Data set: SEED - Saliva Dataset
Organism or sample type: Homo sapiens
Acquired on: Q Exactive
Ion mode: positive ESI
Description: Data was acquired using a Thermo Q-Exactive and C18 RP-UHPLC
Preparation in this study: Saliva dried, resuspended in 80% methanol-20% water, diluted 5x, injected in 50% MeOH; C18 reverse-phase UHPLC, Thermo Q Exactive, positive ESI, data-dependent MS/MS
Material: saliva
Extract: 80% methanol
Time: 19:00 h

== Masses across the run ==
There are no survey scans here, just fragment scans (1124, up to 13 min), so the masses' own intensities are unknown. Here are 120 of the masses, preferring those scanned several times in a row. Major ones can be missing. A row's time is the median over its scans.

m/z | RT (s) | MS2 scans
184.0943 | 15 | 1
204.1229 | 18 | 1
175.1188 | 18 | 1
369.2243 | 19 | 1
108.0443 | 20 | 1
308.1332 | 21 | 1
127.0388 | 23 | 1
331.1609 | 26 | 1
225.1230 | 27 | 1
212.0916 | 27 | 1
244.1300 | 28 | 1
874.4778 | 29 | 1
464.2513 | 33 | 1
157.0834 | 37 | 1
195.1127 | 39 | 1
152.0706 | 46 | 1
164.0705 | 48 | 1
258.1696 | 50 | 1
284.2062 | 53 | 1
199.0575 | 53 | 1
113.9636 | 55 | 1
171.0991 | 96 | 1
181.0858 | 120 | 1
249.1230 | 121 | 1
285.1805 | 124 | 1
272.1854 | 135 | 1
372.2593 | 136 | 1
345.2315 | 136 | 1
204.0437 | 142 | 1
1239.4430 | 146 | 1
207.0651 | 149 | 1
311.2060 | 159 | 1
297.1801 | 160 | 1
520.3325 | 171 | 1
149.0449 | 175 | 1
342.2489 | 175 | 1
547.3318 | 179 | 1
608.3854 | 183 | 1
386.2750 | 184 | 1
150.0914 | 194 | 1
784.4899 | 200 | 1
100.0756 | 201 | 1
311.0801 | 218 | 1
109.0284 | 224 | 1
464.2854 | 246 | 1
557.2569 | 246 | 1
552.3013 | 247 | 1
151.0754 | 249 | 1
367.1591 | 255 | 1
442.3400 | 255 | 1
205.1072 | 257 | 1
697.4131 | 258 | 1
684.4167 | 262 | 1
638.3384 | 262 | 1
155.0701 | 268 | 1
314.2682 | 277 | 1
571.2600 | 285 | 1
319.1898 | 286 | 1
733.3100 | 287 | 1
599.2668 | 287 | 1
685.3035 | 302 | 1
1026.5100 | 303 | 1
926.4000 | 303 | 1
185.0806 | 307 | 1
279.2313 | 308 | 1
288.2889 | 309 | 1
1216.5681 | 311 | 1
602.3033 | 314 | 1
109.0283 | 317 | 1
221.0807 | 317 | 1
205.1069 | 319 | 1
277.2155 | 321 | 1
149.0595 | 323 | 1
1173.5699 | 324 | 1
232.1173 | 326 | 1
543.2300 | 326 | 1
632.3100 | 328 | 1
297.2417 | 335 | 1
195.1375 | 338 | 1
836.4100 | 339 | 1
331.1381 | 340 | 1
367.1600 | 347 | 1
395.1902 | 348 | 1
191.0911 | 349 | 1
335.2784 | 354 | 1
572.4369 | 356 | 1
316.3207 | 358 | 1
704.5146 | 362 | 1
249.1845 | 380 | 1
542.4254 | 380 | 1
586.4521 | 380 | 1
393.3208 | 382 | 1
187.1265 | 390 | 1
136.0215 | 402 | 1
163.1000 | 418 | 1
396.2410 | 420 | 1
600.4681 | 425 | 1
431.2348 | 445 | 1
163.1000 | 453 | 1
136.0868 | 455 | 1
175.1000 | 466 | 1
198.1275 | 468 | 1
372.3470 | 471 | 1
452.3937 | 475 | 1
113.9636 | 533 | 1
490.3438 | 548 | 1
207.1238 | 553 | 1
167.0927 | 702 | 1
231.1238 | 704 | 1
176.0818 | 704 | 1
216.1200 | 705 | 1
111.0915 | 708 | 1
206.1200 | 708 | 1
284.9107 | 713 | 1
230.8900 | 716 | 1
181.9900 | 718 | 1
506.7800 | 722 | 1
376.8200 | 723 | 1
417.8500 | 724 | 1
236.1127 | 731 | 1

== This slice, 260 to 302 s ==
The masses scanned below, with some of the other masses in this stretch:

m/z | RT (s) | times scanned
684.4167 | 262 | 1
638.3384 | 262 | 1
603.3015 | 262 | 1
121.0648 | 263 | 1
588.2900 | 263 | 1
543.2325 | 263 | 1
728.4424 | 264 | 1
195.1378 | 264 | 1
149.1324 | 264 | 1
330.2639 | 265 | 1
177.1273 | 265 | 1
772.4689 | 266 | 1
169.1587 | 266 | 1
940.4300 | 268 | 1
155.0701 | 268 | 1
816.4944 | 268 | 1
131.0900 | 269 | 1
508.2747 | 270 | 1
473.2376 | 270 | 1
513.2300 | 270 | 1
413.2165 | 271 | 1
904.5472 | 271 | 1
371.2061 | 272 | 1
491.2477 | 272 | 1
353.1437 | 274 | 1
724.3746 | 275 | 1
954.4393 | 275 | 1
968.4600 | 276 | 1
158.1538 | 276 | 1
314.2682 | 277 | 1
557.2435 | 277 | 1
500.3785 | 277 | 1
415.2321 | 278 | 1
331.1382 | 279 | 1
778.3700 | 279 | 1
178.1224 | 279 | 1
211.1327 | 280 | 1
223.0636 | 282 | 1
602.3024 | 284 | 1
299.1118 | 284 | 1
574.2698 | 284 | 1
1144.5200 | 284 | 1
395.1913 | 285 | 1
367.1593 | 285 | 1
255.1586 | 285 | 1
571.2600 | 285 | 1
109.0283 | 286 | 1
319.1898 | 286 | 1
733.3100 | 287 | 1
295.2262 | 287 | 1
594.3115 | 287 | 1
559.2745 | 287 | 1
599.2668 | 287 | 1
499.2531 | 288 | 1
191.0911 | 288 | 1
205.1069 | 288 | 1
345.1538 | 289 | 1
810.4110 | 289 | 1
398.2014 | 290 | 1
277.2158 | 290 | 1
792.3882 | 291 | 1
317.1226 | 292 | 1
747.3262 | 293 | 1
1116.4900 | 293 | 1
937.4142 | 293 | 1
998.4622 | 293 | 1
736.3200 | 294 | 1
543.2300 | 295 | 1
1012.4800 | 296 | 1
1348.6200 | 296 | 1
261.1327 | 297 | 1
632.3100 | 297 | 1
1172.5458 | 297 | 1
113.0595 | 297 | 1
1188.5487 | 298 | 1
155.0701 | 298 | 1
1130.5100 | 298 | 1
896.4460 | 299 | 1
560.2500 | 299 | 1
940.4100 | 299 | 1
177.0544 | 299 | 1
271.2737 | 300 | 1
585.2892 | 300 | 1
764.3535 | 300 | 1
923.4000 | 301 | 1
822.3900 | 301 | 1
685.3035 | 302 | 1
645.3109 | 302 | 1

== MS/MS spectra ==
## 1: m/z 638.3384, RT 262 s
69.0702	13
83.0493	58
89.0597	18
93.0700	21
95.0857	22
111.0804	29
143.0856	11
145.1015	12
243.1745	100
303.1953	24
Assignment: Ranked ion formulas (unconfirmed): C29H52NO14+ 0.74. Top candidate: [M+NH4]+ of C29H48O14. Under C29H52NO14+: fragment formulas: 303.1953 C19H27O3+, 243.1745 C17H23O+, 145.1015 C11H13+, 143.0856 C11H11+, 111.0804 C7H11O+, 95.0857 C7H11+, 93.0700 C7H9+, 89.0597 C4H9O2+, 83.0493 C5H7O+, 69.0702 C5H9+.

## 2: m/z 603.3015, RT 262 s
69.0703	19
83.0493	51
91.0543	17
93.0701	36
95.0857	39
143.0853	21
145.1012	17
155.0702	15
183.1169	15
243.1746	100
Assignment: Ranked ion formulas (unconfirmed): C29H47O13+ 0.74. Top candidate: [M+H]+ of C29H46O13. Under C29H47O13+: assigned ions: 243.1746 C17H23O+, 183.1169 C14H15+, 155.0702 C8H11O3+, 145.1012 C11H13+, 143.0853 C11H11+, 95.0857 C7H11+, 93.0701 C7H9+, 91.0543 C7H7+, 83.0493 C5H7O+, 69.0703 C5H9+.

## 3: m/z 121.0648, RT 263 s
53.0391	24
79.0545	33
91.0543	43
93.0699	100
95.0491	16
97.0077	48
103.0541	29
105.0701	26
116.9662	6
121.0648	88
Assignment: The ion is C8H9O+. Estimated probability 1.00.
Peaks: 53.0391 C4H5+ (C4H4O lost) | 79.0545 C6H7+ (C2H2O lost) | 91.0543 C7H7+ (CH2O lost) | 93.0699 C7H9+ (CO lost) | 95.0491 C6H7O+ (C2H2 lost) | 103.0541 C8H7+ (H2O lost) | 121.0648 C8H9O+ precursor

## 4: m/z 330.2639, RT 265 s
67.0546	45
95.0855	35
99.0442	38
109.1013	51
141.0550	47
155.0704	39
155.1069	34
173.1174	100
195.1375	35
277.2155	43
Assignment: Likely formula C18H32O4 ([M+NH4]+, ion C18H36NO4+). Estimated probability 0.84.
Peaks: 67.0546 C5H7+ | 95.0855 C7H11+ | 99.0442 C5H7O2+ | 109.1013 C8H13+ | 141.0550 C7H9O3+ | 155.0704 C8H11O3+ | 155.1069 C9H15O2+ (C9H21NO2 lost) | 173.1174 C9H17O3+ (C9H19NO lost) | 277.2155 C18H29O2+ (2 H2O + NH3 lost)

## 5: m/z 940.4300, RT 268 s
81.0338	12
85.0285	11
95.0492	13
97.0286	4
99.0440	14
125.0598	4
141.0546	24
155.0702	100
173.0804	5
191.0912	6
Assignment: Low-mass fragments fit 155.0702 C8H11O3+, 141.0546 C7H9O3+, 99.0440 C5H7O2+, 95.0492 C6H7O+, 85.0285 C4H5O2+, 81.0338 C5H5O+.

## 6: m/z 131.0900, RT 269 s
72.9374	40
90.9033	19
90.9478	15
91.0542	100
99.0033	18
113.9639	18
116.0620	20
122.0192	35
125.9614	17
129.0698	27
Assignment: Unassigned.

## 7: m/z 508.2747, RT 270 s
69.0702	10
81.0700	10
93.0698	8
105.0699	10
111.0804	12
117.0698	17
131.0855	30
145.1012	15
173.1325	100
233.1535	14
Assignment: C23H42NO11+ fits the precursor's mass; [M+NH4]+ of C23H38O11. Structure not assigned.
Peaks: 69.0702 C5H9+ | 81.0700 C6H9+ | 93.0698 C7H9+ | 105.0699 C8H9+ | 111.0804 C7H11O+ | 117.0698 C9H9+ | 131.0855 C10H11+ | 145.1012 C11H13+ | 173.1325 C13H17+ | 233.1535 C15H21O2+

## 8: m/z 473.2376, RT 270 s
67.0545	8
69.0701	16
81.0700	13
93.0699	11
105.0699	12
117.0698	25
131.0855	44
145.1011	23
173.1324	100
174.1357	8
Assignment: Elutes with scan 7, and together they fit one molecule, C23H38O11, as [M+NH4]+ there and [M+H-H2O]+ here. So this ion is probably C23H37O10+.
Peaks: 67.0545 C5H7+ | 69.0701 C5H9+ | 81.0700 C6H9+ | 93.0699 C7H9+ | 105.0699 C8H9+ | 117.0698 C9H9+ | 131.0855 C10H11+ | 145.1011 C11H13+ | 173.1324 C13H17+

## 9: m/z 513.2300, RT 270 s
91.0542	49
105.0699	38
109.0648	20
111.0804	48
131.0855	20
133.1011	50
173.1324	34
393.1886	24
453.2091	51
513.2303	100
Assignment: Appears at about the same time as scan 7, and together they fit one molecule, C23H38O11, as [M+NH4]+ there and [M+Na]+ here. That would make the ion C23H38NaO11+.
Peaks: 91.0542 C7H7+ | 105.0699 C8H9+ | 109.0648 C7H9O+ | 111.0804 C7H11O+ | 131.0855 C10H11+ | 133.1011 C10H13+ | 173.1324 C13H17+ | 393.1886 C19H30NaO7+ (C4H8O4 lost) | 453.2091 C21H34NaO9+ (C2H4O2 lost) | 513.2303 C23H38NaO11+ precursor

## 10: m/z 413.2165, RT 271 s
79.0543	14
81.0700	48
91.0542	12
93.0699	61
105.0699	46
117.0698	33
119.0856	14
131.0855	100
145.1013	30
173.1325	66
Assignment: Likely formula C21H32O8 ([M+H]+, ion C21H33O8+). Estimated probability 0.82.
Peaks: 79.0543 C6H7+ | 81.0700 C6H9+ | 91.0542 C7H7+ | 93.0699 C7H9+ | 105.0699 C8H9+ | 117.0698 C9H9+ | 119.0856 C9H11+ | 131.0855 C10H11+ | 145.1013 C11H13+ | 173.1325 C13H17+

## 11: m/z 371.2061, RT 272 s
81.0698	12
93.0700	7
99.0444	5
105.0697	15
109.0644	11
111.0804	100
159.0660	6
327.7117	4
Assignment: Likely formula C19H30O7 ([M+H]+, ion C19H31O7+). Estimated probability 0.70.
Possible structures for C19H30O7 [M+H]+ (probability): CC(=O)OCC(OC(C)=O)C1OC(C)C(C)C2OC3(CCCCC3)OC12, p=0.04 | CC(=O)OCC1OC(OCCC2=CCC3CC2C3(C)C)C(O)C(O)C1O (in silico), p=0.04 | C=C(CO)C(O)C(=O)OC(CCC=CCCC=CC(=O)OC)C(C)(C)O, p=0.03 | something else, p=0.89
Peaks: 81.0698 C6H9+ | 93.0700 C7H9+ | 99.0444 C5H7O2+ | 105.0697 C8H9+ | 109.0644 C7H9O+ | 111.0804 C7H11O+ | 159.0660 C7H11O4+

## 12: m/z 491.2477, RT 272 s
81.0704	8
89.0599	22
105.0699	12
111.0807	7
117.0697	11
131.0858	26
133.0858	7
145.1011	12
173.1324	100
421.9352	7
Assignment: Elutes with scan 7, and together they fit one molecule, C23H38O11, as [M+NH4]+ there and [M+H]+ here. The ion is then C23H39O11+.
Peaks: 81.0704 C6H9+ | 89.0599 C4H9O2+ | 105.0699 C8H9+ | 111.0807 C7H11O+ | 117.0697 C9H9+ | 131.0858 C10H11+ | 133.0858 C6H13O3+ | 145.1011 C11H13+ | 173.1324 C13H17+

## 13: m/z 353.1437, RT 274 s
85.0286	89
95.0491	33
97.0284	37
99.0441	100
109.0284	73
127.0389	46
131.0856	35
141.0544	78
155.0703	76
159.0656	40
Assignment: The ion is C14H25O10+. Estimated probability 0.94.
Peaks: 85.0286 C4H5O2+ | 95.0491 C6H7O+ | 97.0284 C5H5O2+ | 99.0441 C5H7O2+ | 109.0284 C6H5O2+ | 127.0389 C6H7O3+ | 131.0856 C10H11+ | 141.0544 C7H9O3+ | 155.0703 C8H11O3+ (C6H14O7 lost) | 159.0656 C7H11O4+ (C7H14O6 lost)

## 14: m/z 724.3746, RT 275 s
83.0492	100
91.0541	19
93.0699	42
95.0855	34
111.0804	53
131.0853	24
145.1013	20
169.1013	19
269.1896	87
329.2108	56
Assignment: Tentative composition C33H58NO16+. Estimated probability 0.59.
Peaks: 83.0492 C5H7O+ | 91.0541 C7H7+ | 93.0699 C7H9+ | 95.0855 C7H11+ | 111.0804 C7H11O+ | 131.0853 C10H11+ | 145.1013 C11H13+ | 169.1013 C13H13+ | 269.1896 C19H25O+ | 329.2108 C21H29O3+

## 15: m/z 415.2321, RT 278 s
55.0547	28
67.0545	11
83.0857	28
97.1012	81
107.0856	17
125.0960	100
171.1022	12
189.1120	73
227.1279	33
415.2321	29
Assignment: The ion is C21H35O8+. Estimated probability 0.94.
Peaks: 55.0547 C4H7+ | 67.0545 C5H7+ | 83.0857 C6H11+ | 97.1012 C7H13+ | 107.0856 C8H11+ | 125.0960 C8H13O+ | 171.1022 C9H15O3+ | 189.1120 C9H17O4+ | 227.1279 C12H19O4+ (C9H16O4 lost) | 415.2321 C21H35O8+ precursor

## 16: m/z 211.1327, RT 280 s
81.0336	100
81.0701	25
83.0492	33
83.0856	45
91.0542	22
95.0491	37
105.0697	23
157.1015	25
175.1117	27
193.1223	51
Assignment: The ion is C12H19O3+. Estimated probability 1.00.
Peaks: 81.0336 C5H5O+ (C7H14O2 lost) | 81.0701 C6H9+ (C6H10O3 lost) | 83.0492 C5H7O+ (C7H12O2 lost) | 83.0856 C6H11+ (C6H8O3 lost) | 91.0542 C7H7+ (C5H12O3 lost) | 95.0491 C6H7O+ (C6H12O2 lost) | 105.0697 C8H9+ (C4H10O3 lost) | 157.1015 C12H13+ (3 H2O lost) | 175.1117 C12H15O+ (2 H2O lost) | 193.1223 C12H17O2+ (H2O lost)

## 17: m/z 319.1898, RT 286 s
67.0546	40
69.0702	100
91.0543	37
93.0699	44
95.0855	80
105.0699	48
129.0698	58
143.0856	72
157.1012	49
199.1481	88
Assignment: The ion is C19H27O4+. Estimated probability 1.00.
Peaks: 67.0546 C5H7+ | 69.0702 C5H9+ | 91.0543 C7H7+ | 93.0699 C7H9+ | 95.0855 C7H11+ | 105.0699 C8H9+ | 129.0698 C10H9+ (C9H18O4 lost) | 143.0856 C11H11+ (C8H16O4 lost) | 157.1012 C12H13+ (C7H14O4 lost) | 199.1481 C15H19+ (C4H8O4 lost)

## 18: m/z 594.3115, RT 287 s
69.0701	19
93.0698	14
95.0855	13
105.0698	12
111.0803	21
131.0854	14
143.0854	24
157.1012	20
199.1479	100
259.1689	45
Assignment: Likely formula C27H44O13 ([M+NH4]+, ion C27H48NO13+). Estimated probability 0.92.
Peaks: 69.0701 C5H9+ | 93.0698 C7H9+ | 95.0855 C7H11+ | 105.0698 C8H9+ | 111.0803 C7H11O+ | 131.0854 C10H11+ | 143.0854 C11H11+ | 157.1012 C12H13+ | 199.1479 C15H19+ | 259.1689 C17H23O2+

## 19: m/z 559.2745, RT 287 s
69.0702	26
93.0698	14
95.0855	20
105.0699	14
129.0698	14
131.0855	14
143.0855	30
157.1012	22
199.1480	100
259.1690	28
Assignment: Comes out with scan 18, and together they fit one molecule, C27H44O13, as [M+NH4]+ there and [M+H-H2O]+ here. That would make the ion C27H43O12+.
Peaks: 69.0702 C5H9+ | 93.0698 C7H9+ | 95.0855 C7H11+ | 105.0699 C8H9+ | 129.0698 C10H9+ | 131.0855 C10H11+ | 143.0855 C11H11+ | 157.1012 C12H13+ | 199.1480 C15H19+ | 259.1690 C17H23O2+

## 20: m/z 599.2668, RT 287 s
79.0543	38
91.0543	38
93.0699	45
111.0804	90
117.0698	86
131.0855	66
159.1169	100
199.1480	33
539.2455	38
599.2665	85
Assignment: Comes out with scan 18, and the two masses fit one molecule, C27H44O13, as [M+NH4]+ there and [M+Na]+ here. So this ion is probably C27H44NaO13+.
Peaks: 79.0543 C6H7+ | 91.0543 C7H7+ | 93.0699 C7H9+ | 111.0804 C7H11O+ | 117.0698 C9H9+ | 131.0855 C10H11+ | 159.1169 C12H15+ | 199.1480 C15H19+ | 539.2455 C25H40NaO11+ (C2H4O2 lost) | 599.2665 C27H44NaO13+ precursor

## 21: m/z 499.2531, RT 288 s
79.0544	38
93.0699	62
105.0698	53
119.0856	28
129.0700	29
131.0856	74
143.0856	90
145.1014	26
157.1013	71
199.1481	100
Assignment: The ion is C25H39O10+. Estimated probability 0.91.
Peaks: 79.0544 C6H7+ | 93.0699 C7H9+ | 105.0698 C8H9+ | 119.0856 C9H11+ | 129.0700 C10H9+ | 131.0856 C10H11+ | 143.0856 C11H11+ | 145.1014 C11H13+ | 157.1013 C12H13+ | 199.1481 C15H19+

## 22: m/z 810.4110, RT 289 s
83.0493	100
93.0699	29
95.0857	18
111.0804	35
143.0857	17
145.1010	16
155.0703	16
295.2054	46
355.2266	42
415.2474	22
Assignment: Low-mass fragments fit 155.0703 C8H11O3+, 145.1010 C11H13+, 143.0857 C11H11+, 111.0804 C7H11O+, 95.0857 C7H11+, 93.0699 C7H9+, 83.0493 C5H7O+.

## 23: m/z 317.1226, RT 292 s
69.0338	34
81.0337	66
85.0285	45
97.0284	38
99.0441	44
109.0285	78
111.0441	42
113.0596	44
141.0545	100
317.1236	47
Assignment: Tentative composition C14H21O8+. Estimated probability 0.81.
Peaks: 69.0338 C4H5O+ | 81.0337 C5H5O+ | 85.0285 C4H5O2+ | 97.0284 C5H5O2+ | 99.0441 C5H7O2+ | 109.0285 C6H5O2+ | 111.0441 C6H7O2+ | 113.0596 C6H9O2+ | 141.0545 C7H9O3+ (C7H12O5 lost) | 317.1236 C14H21O8+ precursor

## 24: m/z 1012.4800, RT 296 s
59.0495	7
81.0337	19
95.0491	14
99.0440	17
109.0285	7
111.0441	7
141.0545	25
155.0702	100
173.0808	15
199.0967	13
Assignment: Low-mass fragments fit 155.0702 C8H11O3+, 141.0545 C7H9O3+, 111.0441 C6H7O2+, 109.0285 C6H5O2+, 99.0440 C5H7O2+, 95.0491 C6H7O+, 81.0337 C5H5O+, 59.0495 C3H7O+.

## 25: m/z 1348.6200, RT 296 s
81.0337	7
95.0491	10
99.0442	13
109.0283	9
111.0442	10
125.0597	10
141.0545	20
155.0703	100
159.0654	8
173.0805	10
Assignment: Low-mass fragments fit 159.0654 C7H11O4+, 155.0703 C8H11O3+, 141.0545 C7H9O3+, 125.0597 C7H9O2+, 111.0442 C6H7O2+, 109.0283 C6H5O2+, 99.0442 C5H7O2+, 95.0491 C6H7O+, 81.0337 C5H5O+.

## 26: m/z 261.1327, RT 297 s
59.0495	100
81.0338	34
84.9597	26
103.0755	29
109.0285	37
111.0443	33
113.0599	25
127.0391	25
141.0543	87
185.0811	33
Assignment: Tentative composition C12H21O6+. Estimated probability 0.72.
Peaks: 59.0495 C3H7O+ | 81.0338 C5H5O+ (C7H16O5 lost) | 103.0755 C5H11O2+ (C7H10O4 lost) | 109.0285 C6H5O2+ | 111.0443 C6H7O2+ (C6H14O4 lost) | 113.0599 C6H9O2+ (C6H12O4 lost) | 127.0391 C6H7O3+ (C6H14O3 lost) | 141.0543 C7H9O3+ (C5H12O3 lost) | 185.0811 C9H13O4+ (C3H8O2 lost)

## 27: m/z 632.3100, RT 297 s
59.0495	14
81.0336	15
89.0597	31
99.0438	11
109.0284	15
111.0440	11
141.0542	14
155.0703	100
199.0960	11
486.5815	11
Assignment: Tentative composition C26H50NO16+. Estimated probability 0.71.
Peaks: 59.0495 C3H7O+ | 81.0336 C5H5O+ | 89.0597 C4H9O2+ | 99.0438 C5H7O2+ | 109.0284 C6H5O2+ | 111.0440 C6H7O2+ | 141.0542 C7H9O3+ | 155.0703 C8H11O3+ | 199.0960 C10H15O4+

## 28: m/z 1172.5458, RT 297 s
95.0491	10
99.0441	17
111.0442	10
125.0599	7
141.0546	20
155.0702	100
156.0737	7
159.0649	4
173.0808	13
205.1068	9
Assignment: Low-mass fragments fit 173.0808 C8H13O4+, 155.0702 C8H11O3+, 141.0546 C7H9O3+, 125.0599 C7H9O2+, 111.0442 C6H7O2+, 99.0441 C5H7O2+, 95.0491 C6H7O+.

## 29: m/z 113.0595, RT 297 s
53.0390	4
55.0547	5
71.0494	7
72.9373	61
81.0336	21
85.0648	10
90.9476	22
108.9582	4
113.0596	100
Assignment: Likely formula C6H8O2 ([M+H]+, ion C6H9O2+).

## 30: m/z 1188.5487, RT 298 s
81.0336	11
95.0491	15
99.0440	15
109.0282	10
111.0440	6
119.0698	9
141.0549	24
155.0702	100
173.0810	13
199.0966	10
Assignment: Low-mass fragments fit 173.0810 C8H13O4+, 155.0702 C8H11O3+, 141.0549 C7H9O3+, 119.0698 C5H11O3+, 111.0440 C6H7O2+, 109.0282 C6H5O2+, 99.0440 C5H7O2+, 95.0491 C6H7O+, 81.0336 C5H5O+.

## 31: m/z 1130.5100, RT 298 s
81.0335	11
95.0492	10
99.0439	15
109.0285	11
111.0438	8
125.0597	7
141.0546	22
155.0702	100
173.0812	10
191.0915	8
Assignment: Tentative composition C46H84NO30+. Another ion of the same compound would help confirm this. Estimated probability 0.85.
Peaks: 81.0335 C5H5O+ | 95.0492 C6H7O+ | 99.0439 C5H7O2+ | 109.0285 C6H5O2+ | 111.0438 C6H7O2+ | 125.0597 C7H9O2+ | 141.0546 C7H9O3+ | 155.0702 C8H11O3+ | 173.0812 C8H13O4+ | 191.0915 C8H15O5+

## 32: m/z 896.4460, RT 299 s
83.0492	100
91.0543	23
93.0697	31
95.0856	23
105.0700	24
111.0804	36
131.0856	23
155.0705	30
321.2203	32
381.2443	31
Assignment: Low-mass fragments fit 155.0705 C8H11O3+, 131.0856 C10H11+, 111.0804 C7H11O+, 105.0700 C8H9+, 95.0856 C7H11+, 93.0697 C7H9+, 91.0543 C7H7+, 83.0492 C5H7O+.

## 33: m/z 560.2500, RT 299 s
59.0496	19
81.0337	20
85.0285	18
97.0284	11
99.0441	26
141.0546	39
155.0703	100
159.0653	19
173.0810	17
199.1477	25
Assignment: Low-mass fragments fit 173.0810 C8H13O4+, 159.0653 C7H11O4+, 155.0703 C8H11O3+, 141.0546 C7H9O3+, 99.0441 C5H7O2+, 97.0284 C5H5O2+, 85.0285 C4H5O2+, 81.0337 C5H5O+, 59.0496 C3H7O+. Ranked ion formulas (unconfirmed): C29H38NO10+ 0.23.

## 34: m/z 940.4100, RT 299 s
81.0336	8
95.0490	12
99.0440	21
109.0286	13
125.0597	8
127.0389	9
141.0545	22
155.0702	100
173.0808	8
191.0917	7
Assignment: Low-mass fragments fit 173.0808 C8H13O4+, 155.0702 C8H11O3+, 141.0545 C7H9O3+, 127.0389 C6H7O3+, 125.0597 C7H9O2+, 109.0286 C6H5O2+, 99.0440 C5H7O2+, 95.0490 C6H7O+, 81.0336 C5H5O+.

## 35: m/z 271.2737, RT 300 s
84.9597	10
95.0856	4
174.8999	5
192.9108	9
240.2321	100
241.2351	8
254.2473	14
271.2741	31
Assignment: Likely formula C16H34N2O ([M+H]+, ion C16H35N2O+). Estimated probability 0.96.
Peaks: 95.0856 C7H11+ | 240.2321 C15H30NO+ (CH5N lost) | 254.2473 C16H32NO+ (NH3 lost) | 271.2741 C16H35N2O+ precursor

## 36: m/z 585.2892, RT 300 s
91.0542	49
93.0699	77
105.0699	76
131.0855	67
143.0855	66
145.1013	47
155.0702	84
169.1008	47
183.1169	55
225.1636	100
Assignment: The ion is C29H45O12+. Estimated probability 1.00.
Possible structures for C29H44O12 [M+H]+ (probability): Ouabain, CC1OC(OC2CC(O)C3(CO)C4C(O)CC5(C)C(C6=CC(=O)OC6)CCC5(O)C4CCC3(O)C2)C(O)C(O)C1O, p=0.17 | something else, p=0.83
Peaks: 91.0542 C7H7+ | 93.0699 C7H9+ | 105.0699 C8H9+ | 131.0855 C10H11+ | 143.0855 C11H11+ | 145.1013 C11H13+ | 155.0702 C8H11O3+ | 169.1008 C13H13+ | 183.1169 C14H15+ | 225.1636 C17H21+

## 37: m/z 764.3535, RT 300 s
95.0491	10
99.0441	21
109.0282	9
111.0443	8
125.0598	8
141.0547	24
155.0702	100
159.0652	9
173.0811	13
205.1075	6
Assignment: Likely formula C31H54O20 ([M+NH4]+, ion C31H58NO20+). Estimated probability 0.85.
Peaks: 95.0491 C6H7O+ | 99.0441 C5H7O2+ | 109.0282 C6H5O2+ | 111.0443 C6H7O2+ | 125.0598 C7H9O2+ | 141.0547 C7H9O3+ | 155.0702 C8H11O3+ | 159.0652 C7H11O4+ | 173.0811 C8H13O4+ | 205.1075 C9H17O5+

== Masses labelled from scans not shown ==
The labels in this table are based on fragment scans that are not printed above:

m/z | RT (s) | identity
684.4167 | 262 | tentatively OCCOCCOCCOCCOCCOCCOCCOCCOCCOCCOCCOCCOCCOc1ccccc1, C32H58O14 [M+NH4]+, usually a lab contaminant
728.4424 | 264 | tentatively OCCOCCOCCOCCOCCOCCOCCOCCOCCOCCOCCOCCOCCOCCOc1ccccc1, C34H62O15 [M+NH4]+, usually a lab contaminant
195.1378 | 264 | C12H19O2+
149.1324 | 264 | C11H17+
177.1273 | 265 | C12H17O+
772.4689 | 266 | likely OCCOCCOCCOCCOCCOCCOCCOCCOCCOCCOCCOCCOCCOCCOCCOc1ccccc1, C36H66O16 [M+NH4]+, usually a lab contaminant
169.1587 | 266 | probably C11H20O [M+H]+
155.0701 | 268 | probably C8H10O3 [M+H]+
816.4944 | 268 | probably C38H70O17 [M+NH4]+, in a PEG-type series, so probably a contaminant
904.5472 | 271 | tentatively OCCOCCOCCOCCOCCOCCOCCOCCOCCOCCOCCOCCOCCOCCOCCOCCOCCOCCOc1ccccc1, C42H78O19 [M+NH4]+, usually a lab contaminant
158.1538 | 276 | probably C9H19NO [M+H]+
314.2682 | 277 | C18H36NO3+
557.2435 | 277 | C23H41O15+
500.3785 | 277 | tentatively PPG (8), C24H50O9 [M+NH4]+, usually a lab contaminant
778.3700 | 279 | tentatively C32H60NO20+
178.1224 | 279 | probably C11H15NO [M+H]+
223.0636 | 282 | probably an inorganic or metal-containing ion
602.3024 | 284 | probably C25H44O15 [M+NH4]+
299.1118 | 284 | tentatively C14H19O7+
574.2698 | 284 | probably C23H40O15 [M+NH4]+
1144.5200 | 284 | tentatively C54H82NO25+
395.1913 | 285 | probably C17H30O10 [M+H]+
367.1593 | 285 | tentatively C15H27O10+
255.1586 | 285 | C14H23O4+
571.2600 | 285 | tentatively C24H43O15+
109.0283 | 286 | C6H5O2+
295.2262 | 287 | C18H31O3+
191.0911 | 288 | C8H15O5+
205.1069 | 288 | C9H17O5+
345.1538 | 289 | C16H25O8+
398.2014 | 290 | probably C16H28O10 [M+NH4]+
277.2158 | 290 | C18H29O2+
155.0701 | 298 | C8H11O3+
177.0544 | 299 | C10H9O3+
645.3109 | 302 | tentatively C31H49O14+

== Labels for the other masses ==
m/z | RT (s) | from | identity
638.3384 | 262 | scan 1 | not assigned
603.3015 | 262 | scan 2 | not assigned
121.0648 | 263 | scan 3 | C8H9O+
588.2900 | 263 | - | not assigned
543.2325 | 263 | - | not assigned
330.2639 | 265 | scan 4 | probably C18H32O4 [M+NH4]+
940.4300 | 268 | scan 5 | not assigned
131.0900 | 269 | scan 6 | not assigned
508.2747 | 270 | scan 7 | probably C23H38O11 [M+NH4]+
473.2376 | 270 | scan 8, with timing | probably [M+H-H2O]+ of the molecule that gives 508.2747 (C23H38O11)
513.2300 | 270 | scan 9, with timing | probably [M+Na]+ of the molecule that gives 508.2747 (C23H38O11)
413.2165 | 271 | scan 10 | probably C21H32O8 [M+H]+
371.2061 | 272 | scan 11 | probably C19H30O7 [M+H]+
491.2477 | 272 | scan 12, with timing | probably [M+H]+ of the molecule that gives 508.2747 (C23H38O11)
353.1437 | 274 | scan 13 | C14H25O10+
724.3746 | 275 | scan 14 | tentatively C33H58NO16+
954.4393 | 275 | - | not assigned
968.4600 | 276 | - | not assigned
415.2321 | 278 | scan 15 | C21H35O8+
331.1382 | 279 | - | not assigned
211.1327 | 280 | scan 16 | C12H19O3+
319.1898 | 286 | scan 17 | C19H27O4+
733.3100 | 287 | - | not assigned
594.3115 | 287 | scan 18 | probably C27H44O13 [M+NH4]+
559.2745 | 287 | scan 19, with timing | probably [M+H-H2O]+ of the molecule that gives 594.3115 (C27H44O13)
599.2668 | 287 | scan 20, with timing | probably [M+Na]+ of the molecule that gives 594.3115 (C27H44O13)
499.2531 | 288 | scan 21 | C25H39O10+
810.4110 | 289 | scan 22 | not assigned
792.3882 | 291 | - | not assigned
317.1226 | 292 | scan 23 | tentatively C14H21O8+
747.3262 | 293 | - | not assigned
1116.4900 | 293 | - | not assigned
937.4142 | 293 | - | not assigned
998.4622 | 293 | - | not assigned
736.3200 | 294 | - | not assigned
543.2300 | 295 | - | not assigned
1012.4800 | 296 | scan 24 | not assigned
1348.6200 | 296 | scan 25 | not assigned
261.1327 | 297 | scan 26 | tentatively C12H21O6+
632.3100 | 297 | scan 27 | tentatively C26H50NO16+
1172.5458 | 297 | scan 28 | not assigned
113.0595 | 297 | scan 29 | probably C6H8O2 [M+H]+
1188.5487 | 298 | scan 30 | not assigned
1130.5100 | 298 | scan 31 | tentatively C46H84NO30+
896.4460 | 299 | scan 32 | not assigned
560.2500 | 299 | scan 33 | not assigned
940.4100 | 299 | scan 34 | not assigned
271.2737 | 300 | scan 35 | probably C16H34N2O [M+H]+
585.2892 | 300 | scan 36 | C29H45O12+
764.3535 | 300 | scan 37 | probably C31H54O20 [M+NH4]+
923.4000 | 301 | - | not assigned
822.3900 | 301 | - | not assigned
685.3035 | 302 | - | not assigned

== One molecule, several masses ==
- At 270 s, 4 masses probably come from one molecule, C23H38O11: 508.2747 [M+NH4]+, 491.2477 [M+H]+, 513.2300 [M+Na]+ and 473.2376 [M+H-H2O]+.
- At 287 s, 3 masses probably come from one molecule, C27H44O13: 594.3115 [M+NH4]+, 599.2668 [M+Na]+ and 559.2745 [M+H-H2O]+.